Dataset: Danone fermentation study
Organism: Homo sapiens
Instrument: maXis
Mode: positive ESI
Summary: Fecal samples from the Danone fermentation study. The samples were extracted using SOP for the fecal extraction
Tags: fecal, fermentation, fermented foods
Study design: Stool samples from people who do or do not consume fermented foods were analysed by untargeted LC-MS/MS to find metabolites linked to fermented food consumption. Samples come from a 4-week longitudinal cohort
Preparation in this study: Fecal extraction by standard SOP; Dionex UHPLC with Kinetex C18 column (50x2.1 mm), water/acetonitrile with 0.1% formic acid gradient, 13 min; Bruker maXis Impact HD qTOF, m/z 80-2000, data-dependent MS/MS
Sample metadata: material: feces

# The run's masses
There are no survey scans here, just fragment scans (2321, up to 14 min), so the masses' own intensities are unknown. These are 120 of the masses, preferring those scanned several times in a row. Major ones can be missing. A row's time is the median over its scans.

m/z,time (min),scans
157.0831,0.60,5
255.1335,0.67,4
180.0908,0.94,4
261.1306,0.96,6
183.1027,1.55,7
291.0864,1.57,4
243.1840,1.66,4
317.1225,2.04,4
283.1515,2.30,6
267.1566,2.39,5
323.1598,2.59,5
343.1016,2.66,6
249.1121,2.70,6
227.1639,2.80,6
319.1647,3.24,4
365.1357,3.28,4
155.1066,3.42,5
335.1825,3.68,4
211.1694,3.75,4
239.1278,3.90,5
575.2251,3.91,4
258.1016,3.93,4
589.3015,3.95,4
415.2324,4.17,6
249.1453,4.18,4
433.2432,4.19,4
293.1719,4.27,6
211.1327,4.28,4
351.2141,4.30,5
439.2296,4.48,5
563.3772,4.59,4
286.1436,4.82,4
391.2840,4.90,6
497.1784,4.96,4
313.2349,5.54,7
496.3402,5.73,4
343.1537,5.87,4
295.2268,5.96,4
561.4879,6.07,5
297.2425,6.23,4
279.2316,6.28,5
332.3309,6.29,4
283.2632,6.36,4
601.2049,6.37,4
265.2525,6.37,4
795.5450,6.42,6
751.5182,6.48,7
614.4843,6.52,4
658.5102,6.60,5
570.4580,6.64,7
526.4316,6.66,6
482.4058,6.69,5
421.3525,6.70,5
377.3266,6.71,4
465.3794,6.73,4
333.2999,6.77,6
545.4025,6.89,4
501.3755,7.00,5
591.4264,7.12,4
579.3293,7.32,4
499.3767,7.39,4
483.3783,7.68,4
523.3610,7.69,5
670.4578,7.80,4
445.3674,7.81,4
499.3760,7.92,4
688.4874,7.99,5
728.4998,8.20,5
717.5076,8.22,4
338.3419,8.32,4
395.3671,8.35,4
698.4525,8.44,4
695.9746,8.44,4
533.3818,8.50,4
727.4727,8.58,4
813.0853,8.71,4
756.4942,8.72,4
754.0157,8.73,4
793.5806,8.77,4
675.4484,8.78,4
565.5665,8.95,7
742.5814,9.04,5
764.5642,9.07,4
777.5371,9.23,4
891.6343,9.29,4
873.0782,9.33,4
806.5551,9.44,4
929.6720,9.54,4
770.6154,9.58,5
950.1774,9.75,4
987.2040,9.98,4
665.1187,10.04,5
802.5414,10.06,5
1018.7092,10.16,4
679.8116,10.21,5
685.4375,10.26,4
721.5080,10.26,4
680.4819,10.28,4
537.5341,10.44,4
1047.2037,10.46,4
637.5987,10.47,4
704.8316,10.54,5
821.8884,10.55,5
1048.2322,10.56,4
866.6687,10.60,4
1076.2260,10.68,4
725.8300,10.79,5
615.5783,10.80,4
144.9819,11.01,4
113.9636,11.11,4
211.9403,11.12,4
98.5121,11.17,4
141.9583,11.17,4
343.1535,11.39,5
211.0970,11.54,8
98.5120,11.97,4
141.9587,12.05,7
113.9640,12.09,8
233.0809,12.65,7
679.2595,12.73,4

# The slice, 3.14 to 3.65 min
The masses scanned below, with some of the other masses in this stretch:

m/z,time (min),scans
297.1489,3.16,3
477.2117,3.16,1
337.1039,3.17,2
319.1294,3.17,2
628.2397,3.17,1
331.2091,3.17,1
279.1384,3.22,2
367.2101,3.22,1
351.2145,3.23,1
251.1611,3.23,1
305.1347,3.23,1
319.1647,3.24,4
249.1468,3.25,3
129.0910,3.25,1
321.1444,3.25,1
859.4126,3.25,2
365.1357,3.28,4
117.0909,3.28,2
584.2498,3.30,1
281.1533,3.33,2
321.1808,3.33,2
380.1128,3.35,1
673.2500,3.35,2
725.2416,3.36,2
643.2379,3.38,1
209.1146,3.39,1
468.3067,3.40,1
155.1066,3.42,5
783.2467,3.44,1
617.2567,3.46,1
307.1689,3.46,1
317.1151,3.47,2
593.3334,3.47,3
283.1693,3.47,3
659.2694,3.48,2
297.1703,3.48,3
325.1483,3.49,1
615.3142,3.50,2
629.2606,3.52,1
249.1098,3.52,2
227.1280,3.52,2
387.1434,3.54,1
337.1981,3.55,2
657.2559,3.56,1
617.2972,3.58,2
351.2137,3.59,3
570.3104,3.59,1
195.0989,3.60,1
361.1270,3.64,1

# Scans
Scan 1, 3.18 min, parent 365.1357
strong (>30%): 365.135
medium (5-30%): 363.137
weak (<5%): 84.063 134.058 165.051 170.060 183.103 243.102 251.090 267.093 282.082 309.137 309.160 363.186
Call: Best ion formula, uncertain: C20H22NaO5+. A better scan would help confirm this.

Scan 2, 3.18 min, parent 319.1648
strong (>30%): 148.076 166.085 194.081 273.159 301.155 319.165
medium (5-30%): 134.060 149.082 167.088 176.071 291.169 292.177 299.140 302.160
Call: Ion C17H23N2O4+, likely [M+H]+ of C17H22N2O4; structure open.
Assigned peaks: 319.165 = C17H23N2O4+ (precursor) | 301.155 = C17H21N2O3+ (H2O lost) | 291.169 = C16H23N2O3+ (CO lost) | 273.159 = C16H21N2O2+ (CH2O2 lost) | 194.081 = C10H12NO3+ | 176.071 = C10H10NO2+ | 148.076 = C9H10NO+ | 134.060 = C8H8NO+

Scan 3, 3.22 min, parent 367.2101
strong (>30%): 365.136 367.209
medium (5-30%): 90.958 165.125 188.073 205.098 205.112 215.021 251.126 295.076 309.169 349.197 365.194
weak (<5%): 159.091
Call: Best ion formula, uncertain: C18H32NaO6+. A better scan would help confirm this.

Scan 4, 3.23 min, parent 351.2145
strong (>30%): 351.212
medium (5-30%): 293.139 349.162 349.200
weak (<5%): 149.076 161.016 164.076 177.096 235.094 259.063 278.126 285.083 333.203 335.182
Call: Mass differences fit H2O to 333.203. No formula scored well. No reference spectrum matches.

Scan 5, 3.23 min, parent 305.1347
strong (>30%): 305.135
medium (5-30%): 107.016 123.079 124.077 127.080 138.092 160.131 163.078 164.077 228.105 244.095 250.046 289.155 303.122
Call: Best ion formula, uncertain: C15H22NaO5+. A better scan would help confirm this.

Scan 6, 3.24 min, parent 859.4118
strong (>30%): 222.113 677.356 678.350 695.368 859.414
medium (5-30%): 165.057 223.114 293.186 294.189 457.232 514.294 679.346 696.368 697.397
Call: Best ion formula, uncertain: C46H59N4O12+.
Assigned peaks: 859.414 = C46H59N4O12+ (precursor) | 678.350 = C35H52NO12+ | 293.186 = C16H25N2O3+ | 222.113 = C12H16NO3+
Ranked candidates for C46H58N4O12 [M+H]+: O=C(CCc1ccc(O)c(O)c1)NCCCN(CCCCN(CCCNC(=O)CCc1ccc(O)c(O)c1)C(=O)CCc1ccc(O)c(O)c1)C(=O)CCc1ccc(O)c(O)c1 (0.20) | none of these (0.80)

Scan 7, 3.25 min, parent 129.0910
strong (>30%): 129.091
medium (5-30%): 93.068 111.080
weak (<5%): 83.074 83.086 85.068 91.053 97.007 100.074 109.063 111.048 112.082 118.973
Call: Composition C7H13O2+; not identified further. A better scan would help confirm this.

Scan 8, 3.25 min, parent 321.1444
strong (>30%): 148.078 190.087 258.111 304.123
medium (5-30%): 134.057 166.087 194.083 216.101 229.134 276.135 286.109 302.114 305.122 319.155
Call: No formula scored well. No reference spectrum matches.

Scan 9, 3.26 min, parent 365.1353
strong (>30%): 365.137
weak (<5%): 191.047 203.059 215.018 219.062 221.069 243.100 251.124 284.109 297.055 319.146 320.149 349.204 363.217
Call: Best ion formula, uncertain: C20H22NaO5+. A better scan would help confirm this.

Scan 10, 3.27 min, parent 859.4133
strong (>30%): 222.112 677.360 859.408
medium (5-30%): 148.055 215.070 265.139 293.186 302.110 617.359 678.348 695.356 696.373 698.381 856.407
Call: Best ion formula, uncertain: C46H59N4O12+. A better scan would help confirm this.
Assigned peaks: 859.408 = C46H59N4O12+ (precursor) | 698.381 = C41H52N3O7+ | 678.348 = C35H52NO12+ | 677.360 = C42H49N2O6+ | 617.359 = C37H49N2O6+ | 302.110 = C9H20NO10+ | 293.186 = C16H25N2O3+ | 265.139 = C10H21N2O6+ | 222.112 = C12H16NO3+ | 215.070 = C13H11O3+
Ranked candidates for C46H58N4O12 [M+H]+: O=C(CCc1ccc(O)c(O)c1)NCCCN(CCCCN(CCCNC(=O)CCc1ccc(O)c(O)c1)C(=O)CCc1ccc(O)c(O)c1)C(=O)CCc1ccc(O)c(O)c1 (0.15) | none of these (0.85)

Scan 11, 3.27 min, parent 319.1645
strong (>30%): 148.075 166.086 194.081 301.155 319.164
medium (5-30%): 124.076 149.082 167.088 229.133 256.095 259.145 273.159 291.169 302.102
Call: Ion C17H23N2O4+, likely [M+H]+ of C17H22N2O4; structure open.
Assigned peaks: 319.164 = C17H23N2O4+ (precursor) | 301.155 = C17H21N2O3+ (H2O lost) | 291.169 = C16H23N2O3+ (CO lost) | 273.159 = C16H21N2O2+ (CH2O2 lost) | 259.145 = C15H19N2O2+ (C2H4O2 lost) | 229.133 = C14H17N2O+ (C3H6O3 lost) | 194.081 = C10H12NO3+ | 166.086 = C9H12NO2+ | 149.082 = C6H13O4+ | 124.076 = C7H10NO+

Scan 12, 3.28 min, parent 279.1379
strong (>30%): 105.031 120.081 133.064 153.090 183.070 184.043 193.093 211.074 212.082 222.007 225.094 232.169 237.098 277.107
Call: Mass differences fit C5H8 to 211.074. Low-mass fragments fit 120.081 C8H10N+. Possible markers: 120.081 (phenylalanine immonium). No formula scored well. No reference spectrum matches.

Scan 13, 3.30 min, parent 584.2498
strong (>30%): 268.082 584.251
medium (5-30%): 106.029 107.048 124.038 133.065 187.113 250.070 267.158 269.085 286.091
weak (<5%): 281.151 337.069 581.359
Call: Ion C31H38NO10+, likely [M+H]+ of C31H37NO10; structure open. A better scan would help confirm this.
Assigned peaks: 584.251 = C31H38NO10+ (precursor) | 268.082 = C12H14NO6+ | 267.158 = C15H23O4+ | 187.113 = C13H15O+ | 133.065 = C9H9O+ | 106.029 = C6H4NO+
Ranked candidates for C31H37NO10 [M+H]+: O=C(OCC1OC(OC(CCc2ccc(O)cc2)CC(O)CCc2ccc(O)cc2)C(O)C(O)C1O)c1cccnc1 (in silico) (0.18) | none of these (0.82)

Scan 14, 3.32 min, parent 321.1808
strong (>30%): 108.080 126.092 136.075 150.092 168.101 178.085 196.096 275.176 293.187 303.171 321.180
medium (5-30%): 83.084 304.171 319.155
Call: Ion C17H25N2O4+, likely [M+H]+ of C17H24N2O4; structure open.
Assigned peaks: 321.180 = C17H25N2O4+ (precursor) | 303.171 = C17H23N2O3+ (H2O lost) | 293.187 = C16H25N2O3+ (CO lost) | 275.176 = C16H23N2O2+ (CH2O2 lost) | 196.096 = C10H14NO3+ | 178.085 = C10H12NO2+ | 150.092 = C9H12NO+ | 126.092 = C7H12NO+ | 108.080 = C7H10N+

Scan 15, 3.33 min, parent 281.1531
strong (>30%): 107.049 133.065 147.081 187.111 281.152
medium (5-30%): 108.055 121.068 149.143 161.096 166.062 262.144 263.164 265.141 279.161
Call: Ranked ion formulas (unconfirmed): C19H21O2+ 0.83. If C19H21O2+: assigned ions: 187.111 C13H15O+, 161.096 C11H13O+, 147.081 C10H11O+, 133.065 C9H9O+, 107.049 C7H7O+. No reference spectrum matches.

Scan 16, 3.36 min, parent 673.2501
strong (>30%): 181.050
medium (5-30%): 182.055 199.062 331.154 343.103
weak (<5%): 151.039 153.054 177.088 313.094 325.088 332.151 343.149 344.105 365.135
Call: Ion C34H41O14+, likely [M+H]+ of C34H40O14; structure open. Class: Tannins.
Assigned peaks: 343.103 = C15H19O9+ | 331.154 = C19H23O5+ | 313.094 = C14H17O8+ | 181.050 = C9H9O4+

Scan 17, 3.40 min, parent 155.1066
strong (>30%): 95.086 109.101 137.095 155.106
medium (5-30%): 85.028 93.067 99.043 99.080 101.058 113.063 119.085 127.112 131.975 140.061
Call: Ion C9H15O2+, likely [M+H]+ of C9H14O2; structure open. A better scan would help confirm this.
Assigned peaks: 155.106 = C9H15O2+ (precursor) | 127.112 = C8H15O+ (CO lost) | 119.085 = C9H11+ (2 H2O lost) | 109.101 = C8H13+ (CH2O2 lost) | 99.080 = C6H11O+ (C3H4O lost) | 95.086 = C7H11+ (C2H4O2 lost) | 85.028 = C4H5O2+ (C5H10 lost)
Ranked candidates for C9H14O2 [M+H]+: 5-pent-1-enyloxolan-2-one, CCCC=CC1CCC(=O)O1 (0.13) | 5-(3-methylbut-1-enyl)oxolan-2-one, CC(C)C=CC1CCC(=O)O1 (0.04) | none of these (0.83)

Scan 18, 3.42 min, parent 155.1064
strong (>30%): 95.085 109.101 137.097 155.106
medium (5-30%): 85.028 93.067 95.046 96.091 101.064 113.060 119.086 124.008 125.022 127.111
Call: Ion C9H15O2+, likely [M+H]+ of C9H14O2; structure open.
Assigned peaks: 155.106 = C9H15O2+ (precursor) | 137.097 = C9H13O+ (H2O lost) | 127.111 = C8H15O+ (CO lost) | 119.086 = C9H11+ (2 H2O lost) | 113.060 = C6H9O2+ (C3H6 lost) | 109.101 = C8H13+ (CH2O2 lost) | 95.085 = C7H11+ (C2H4O2 lost) | 85.028 = C4H5O2+ (C5H10 lost)
Ranked candidates for C9H14O2 [M+H]+: 5-pent-1-enyloxolan-2-one, CCCC=CC1CCC(=O)O1 (0.13) | 5-(3-methylbut-1-enyl)oxolan-2-one, CC(C)C=CC1CCC(=O)O1 (0.04) | none of these (0.83)

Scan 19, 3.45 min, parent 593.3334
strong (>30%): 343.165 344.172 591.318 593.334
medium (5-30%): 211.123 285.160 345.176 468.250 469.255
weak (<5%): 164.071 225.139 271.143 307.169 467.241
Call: Ion C33H45N4O6+, likely [M+H]+ of C33H44N4O6; structure open. Class: Tetrapyrroles and derivatives.
Assigned peaks: 593.334 = C33H45N4O6+ (precursor) | 468.250 = C26H34N3O5+ | 344.172 = C19H24N2O4+• | 343.165 = C19H23N2O4+ | 285.160 = C17H21N2O2+ | 271.143 = C16H19N2O2+ | 225.139 = C15H17N2+ | 211.123 = C14H15N2+ | 164.071 = C9H10NO2+
Ranked candidates for C33H44N4O6 [M+H]+: CCC1=C(C)C(=O)NC1CC1=NC(=Cc2[nH]c(CC3NC(=O)C(CC)C3C)c(C)c2CCC(=O)O)C(CCC(=O)O)=C1C (in silico) (0.12) | CCC=C(C)C(Cc1[nH]c(C=C2N=C(CC3NC(=O)C(C)=C3CC)C(C)=C2CCC(=O)O)c(CCC(=O)O)c1C)NC=O (0.04) | none of these (0.84)

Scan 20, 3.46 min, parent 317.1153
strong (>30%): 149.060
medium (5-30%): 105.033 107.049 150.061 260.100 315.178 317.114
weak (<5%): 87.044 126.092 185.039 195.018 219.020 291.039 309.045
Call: Ion C15H22ClO5+, likely [M+H]+ of C15H21ClO5; structure open. A better scan would help confirm this.
Assigned peaks: 317.114 = C15H22ClO5+ (precursor) | 149.060 = C9H9O2+ | 107.049 = C7H7O+ | 105.033 = C7H5O+
Ranked candidates for C15H21ClO5 [M+H]+: 2-[2-[2-(2-chloroethoxy)ethoxy]ethoxy]ethyl benzoate, O=C(OCCOCCOCCOCCCl)c1ccccc1 (in silico) (0.10) | none of these (0.90)

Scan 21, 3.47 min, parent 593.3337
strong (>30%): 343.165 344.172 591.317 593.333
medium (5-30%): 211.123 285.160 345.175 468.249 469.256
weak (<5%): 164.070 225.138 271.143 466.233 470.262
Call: Ion C33H45N4O6+, likely [M+H]+ of C33H44N4O6; structure open. Class: Tetrapyrroles and derivatives.
Assigned peaks: 593.333 = C33H45N4O6+ (precursor) | 468.249 = C26H34N3O5+ | 344.172 = C19H24N2O4+• | 343.165 = C19H23N2O4+ | 285.160 = C17H21N2O2+ | 211.123 = C14H15N2+
Ranked candidates for C33H44N4O6 [M+H]+: CCC1=C(C)C(=O)NC1CC1=NC(=Cc2[nH]c(CC3NC(=O)C(CC)C3C)c(C)c2CCC(=O)O)C(CCC(=O)O)=C1C (in silico) (0.12) | CCC=C(C)C(Cc1[nH]c(C=C2N=C(CC3NC(=O)C(C)=C3CC)C(C)=C2CCC(=O)O)c(CCC(=O)O)c1C)NC=O (0.04) | none of these (0.84)

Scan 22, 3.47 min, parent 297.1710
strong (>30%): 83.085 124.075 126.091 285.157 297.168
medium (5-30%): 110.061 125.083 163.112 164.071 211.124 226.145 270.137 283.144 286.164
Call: Low-mass fragments fit 110.061 C6H8NO+, 83.085 C6H11+. Ranked ion formulas (unconfirmed): C17H21N4O+ 0.49. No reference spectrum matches.

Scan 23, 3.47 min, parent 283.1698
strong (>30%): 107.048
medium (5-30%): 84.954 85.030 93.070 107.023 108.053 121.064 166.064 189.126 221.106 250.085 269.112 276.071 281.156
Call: Composition C19H23O2+; not identified further. A better scan would help confirm this.

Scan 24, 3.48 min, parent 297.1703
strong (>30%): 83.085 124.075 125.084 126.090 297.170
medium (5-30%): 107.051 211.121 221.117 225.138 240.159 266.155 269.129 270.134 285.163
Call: Low-mass fragments fit 83.085 C6H11+. Ranked ion formulas (unconfirmed): C17H21N4O+ 0.22. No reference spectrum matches.

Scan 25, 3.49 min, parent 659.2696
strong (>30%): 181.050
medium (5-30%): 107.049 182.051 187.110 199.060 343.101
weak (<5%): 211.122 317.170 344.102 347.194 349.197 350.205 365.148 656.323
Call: Ion C34H43O13+, likely [M+H]+ of C34H42O13; structure open.
Assigned peaks: 349.197 = C27H25+ | 343.101 = C15H19O9+ | 199.060 = C9H11O5+ | 181.050 = C9H9O4+ | 107.049 = C7H7O+
Ranked candidates for C34H42O13 [M+H]+: COc1cc(C(=O)OCC2OC(OC(CCc3ccc(O)cc3)CC(O)CCc3ccc(O)cc3)C(O)C(O)C2O)cc(OC)c1O (in silico) (0.17) | none of these (0.83)

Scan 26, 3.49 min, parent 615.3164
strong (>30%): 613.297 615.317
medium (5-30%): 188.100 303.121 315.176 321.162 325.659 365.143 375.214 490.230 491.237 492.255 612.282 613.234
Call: Appears at about the same time as scan 19, and the two masses fit one molecule, C33H44N4O6, as [M+H]+ there and [M+Na]+ here. So this ion is probably C33H44N4NaO6+.
Assigned peaks: 615.317 = C33H44N4NaO6+ (precursor) | 492.255 = C31H32N4O2+• | 491.237 = C26H34N3NaO5+• | 490.230 = C26H33N3NaO5+ | 365.143 = C14H22N4NaO6+ | 188.100 = C5H15N3NaO3+
Ranked candidates for C33H44N4O6 [M+Na]+: Urobilinogen, CCC1=C(C)C(Cc2[nH]c(Cc3[nH]c(CC4NC(=O)C(C)=C4CC)c(C)c3CCC(=O)O)c(CCC(=O)O)c2C)NC1=O (0.34) | none of these (0.66)

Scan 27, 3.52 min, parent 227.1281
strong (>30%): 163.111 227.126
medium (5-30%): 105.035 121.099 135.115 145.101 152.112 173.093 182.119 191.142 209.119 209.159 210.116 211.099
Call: Mass differences fit CH2O2 + H2O to 163.111. No formula scored well. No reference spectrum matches.

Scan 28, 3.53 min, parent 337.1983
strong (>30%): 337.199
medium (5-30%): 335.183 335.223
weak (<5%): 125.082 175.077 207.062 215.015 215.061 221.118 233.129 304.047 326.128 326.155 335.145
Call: Best ion formula, uncertain: C15H25N6O3+. A better scan would help confirm this.

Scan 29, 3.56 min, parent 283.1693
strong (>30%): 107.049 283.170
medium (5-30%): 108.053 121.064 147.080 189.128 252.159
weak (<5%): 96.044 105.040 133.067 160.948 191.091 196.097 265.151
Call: Ion C19H23O2+, likely [M+H]+ of C19H22O2; structure open. A better scan would help confirm this.
Assigned peaks: 283.170 = C19H23O2+ (precursor) | 189.128 = C13H17O+ (C6H6O lost) | 147.080 = C10H11O+ | 107.049 = C7H7O+

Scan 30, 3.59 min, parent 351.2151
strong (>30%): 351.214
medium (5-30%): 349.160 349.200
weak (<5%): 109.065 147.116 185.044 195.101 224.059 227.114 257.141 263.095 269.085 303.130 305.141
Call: Low-mass fragments fit 147.116 C11H15+, 109.065 C7H9O+. No formula scored well. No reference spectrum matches.

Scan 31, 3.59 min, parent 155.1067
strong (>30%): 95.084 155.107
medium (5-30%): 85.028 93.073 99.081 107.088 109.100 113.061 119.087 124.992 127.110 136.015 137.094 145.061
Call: Composition C9H15O2+; not identified further. A better scan would help confirm this.

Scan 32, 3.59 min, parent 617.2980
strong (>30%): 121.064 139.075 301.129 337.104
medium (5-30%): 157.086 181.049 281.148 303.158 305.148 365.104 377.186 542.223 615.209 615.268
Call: Best ion formula, uncertain: C33H45O11+. A better scan would help confirm this.
Assigned peaks: 303.158 = C18H23O4+ | 301.129 = C14H21O7+ | 181.049 = C9H9O4+ | 157.086 = C8H13O3+ | 139.075 = C8H11O2+ | 121.064 = C8H9O+

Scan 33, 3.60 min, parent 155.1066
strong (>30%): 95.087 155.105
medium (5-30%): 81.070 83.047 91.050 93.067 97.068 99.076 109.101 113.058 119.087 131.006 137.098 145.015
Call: Composition C9H15O2+; not identified further. A better scan would help confirm this.

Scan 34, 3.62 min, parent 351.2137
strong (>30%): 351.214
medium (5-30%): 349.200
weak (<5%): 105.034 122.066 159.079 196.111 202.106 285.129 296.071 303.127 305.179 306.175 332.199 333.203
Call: Best ion formula, uncertain: C18H32NaO5+. A better scan would help confirm this.

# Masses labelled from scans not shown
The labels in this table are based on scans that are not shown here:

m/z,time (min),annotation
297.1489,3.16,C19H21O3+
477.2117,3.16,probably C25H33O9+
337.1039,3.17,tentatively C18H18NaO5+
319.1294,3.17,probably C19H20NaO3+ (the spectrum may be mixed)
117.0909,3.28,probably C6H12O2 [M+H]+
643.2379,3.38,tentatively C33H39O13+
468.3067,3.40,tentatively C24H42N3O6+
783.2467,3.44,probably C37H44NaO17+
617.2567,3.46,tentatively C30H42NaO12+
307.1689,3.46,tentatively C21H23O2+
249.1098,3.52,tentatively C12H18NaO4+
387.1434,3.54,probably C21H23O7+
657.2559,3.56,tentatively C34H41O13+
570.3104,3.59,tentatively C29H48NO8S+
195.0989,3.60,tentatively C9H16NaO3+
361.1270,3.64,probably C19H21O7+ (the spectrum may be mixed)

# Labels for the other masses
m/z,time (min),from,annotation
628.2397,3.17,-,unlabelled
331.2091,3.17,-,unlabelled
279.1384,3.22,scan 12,unlabelled
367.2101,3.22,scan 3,tentatively C18H32NaO6+
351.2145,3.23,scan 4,unlabelled
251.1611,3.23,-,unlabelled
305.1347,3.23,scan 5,tentatively C15H22NaO5+
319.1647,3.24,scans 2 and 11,probably C17H22N2O4 [M+H]+
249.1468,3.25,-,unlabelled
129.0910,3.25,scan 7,probably C7H13O2+
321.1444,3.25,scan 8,unlabelled
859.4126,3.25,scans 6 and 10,tentatively C46H59N4O12+
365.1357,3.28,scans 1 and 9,tentatively C20H22NaO5+
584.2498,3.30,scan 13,probably C31H37NO10 [M+H]+
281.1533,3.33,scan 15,unlabelled
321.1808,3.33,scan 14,probably C17H24N2O4 [M+H]+
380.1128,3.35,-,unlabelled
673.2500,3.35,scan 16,probably C34H40O14 [M+H]+
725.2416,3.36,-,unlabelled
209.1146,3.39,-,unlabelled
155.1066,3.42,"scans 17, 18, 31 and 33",probably C9H14O2 [M+H]+
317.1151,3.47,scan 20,probably C15H21ClO5 [M+H]+
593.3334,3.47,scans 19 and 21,probably C33H44N4O6 [M+H]+
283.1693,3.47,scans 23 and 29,probably C19H22O2 [M+H]+
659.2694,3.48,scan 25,probably C34H42O13 [M+H]+
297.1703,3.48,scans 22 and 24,unlabelled
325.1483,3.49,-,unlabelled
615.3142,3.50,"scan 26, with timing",probably [M+Na]+ of the molecule that gives 593.3334 (C33H44N4O6)
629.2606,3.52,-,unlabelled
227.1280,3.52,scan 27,unlabelled
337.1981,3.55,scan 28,tentatively C15H25N6O3+
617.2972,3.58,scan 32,tentatively C33H45O11+
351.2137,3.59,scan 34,tentatively C18H32NaO5+

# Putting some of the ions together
- At 3.47 min, 2 masses probably come from one molecule, C33H44N4O6: 593.3334 [M+H]+ and 615.3142 [M+Na]+.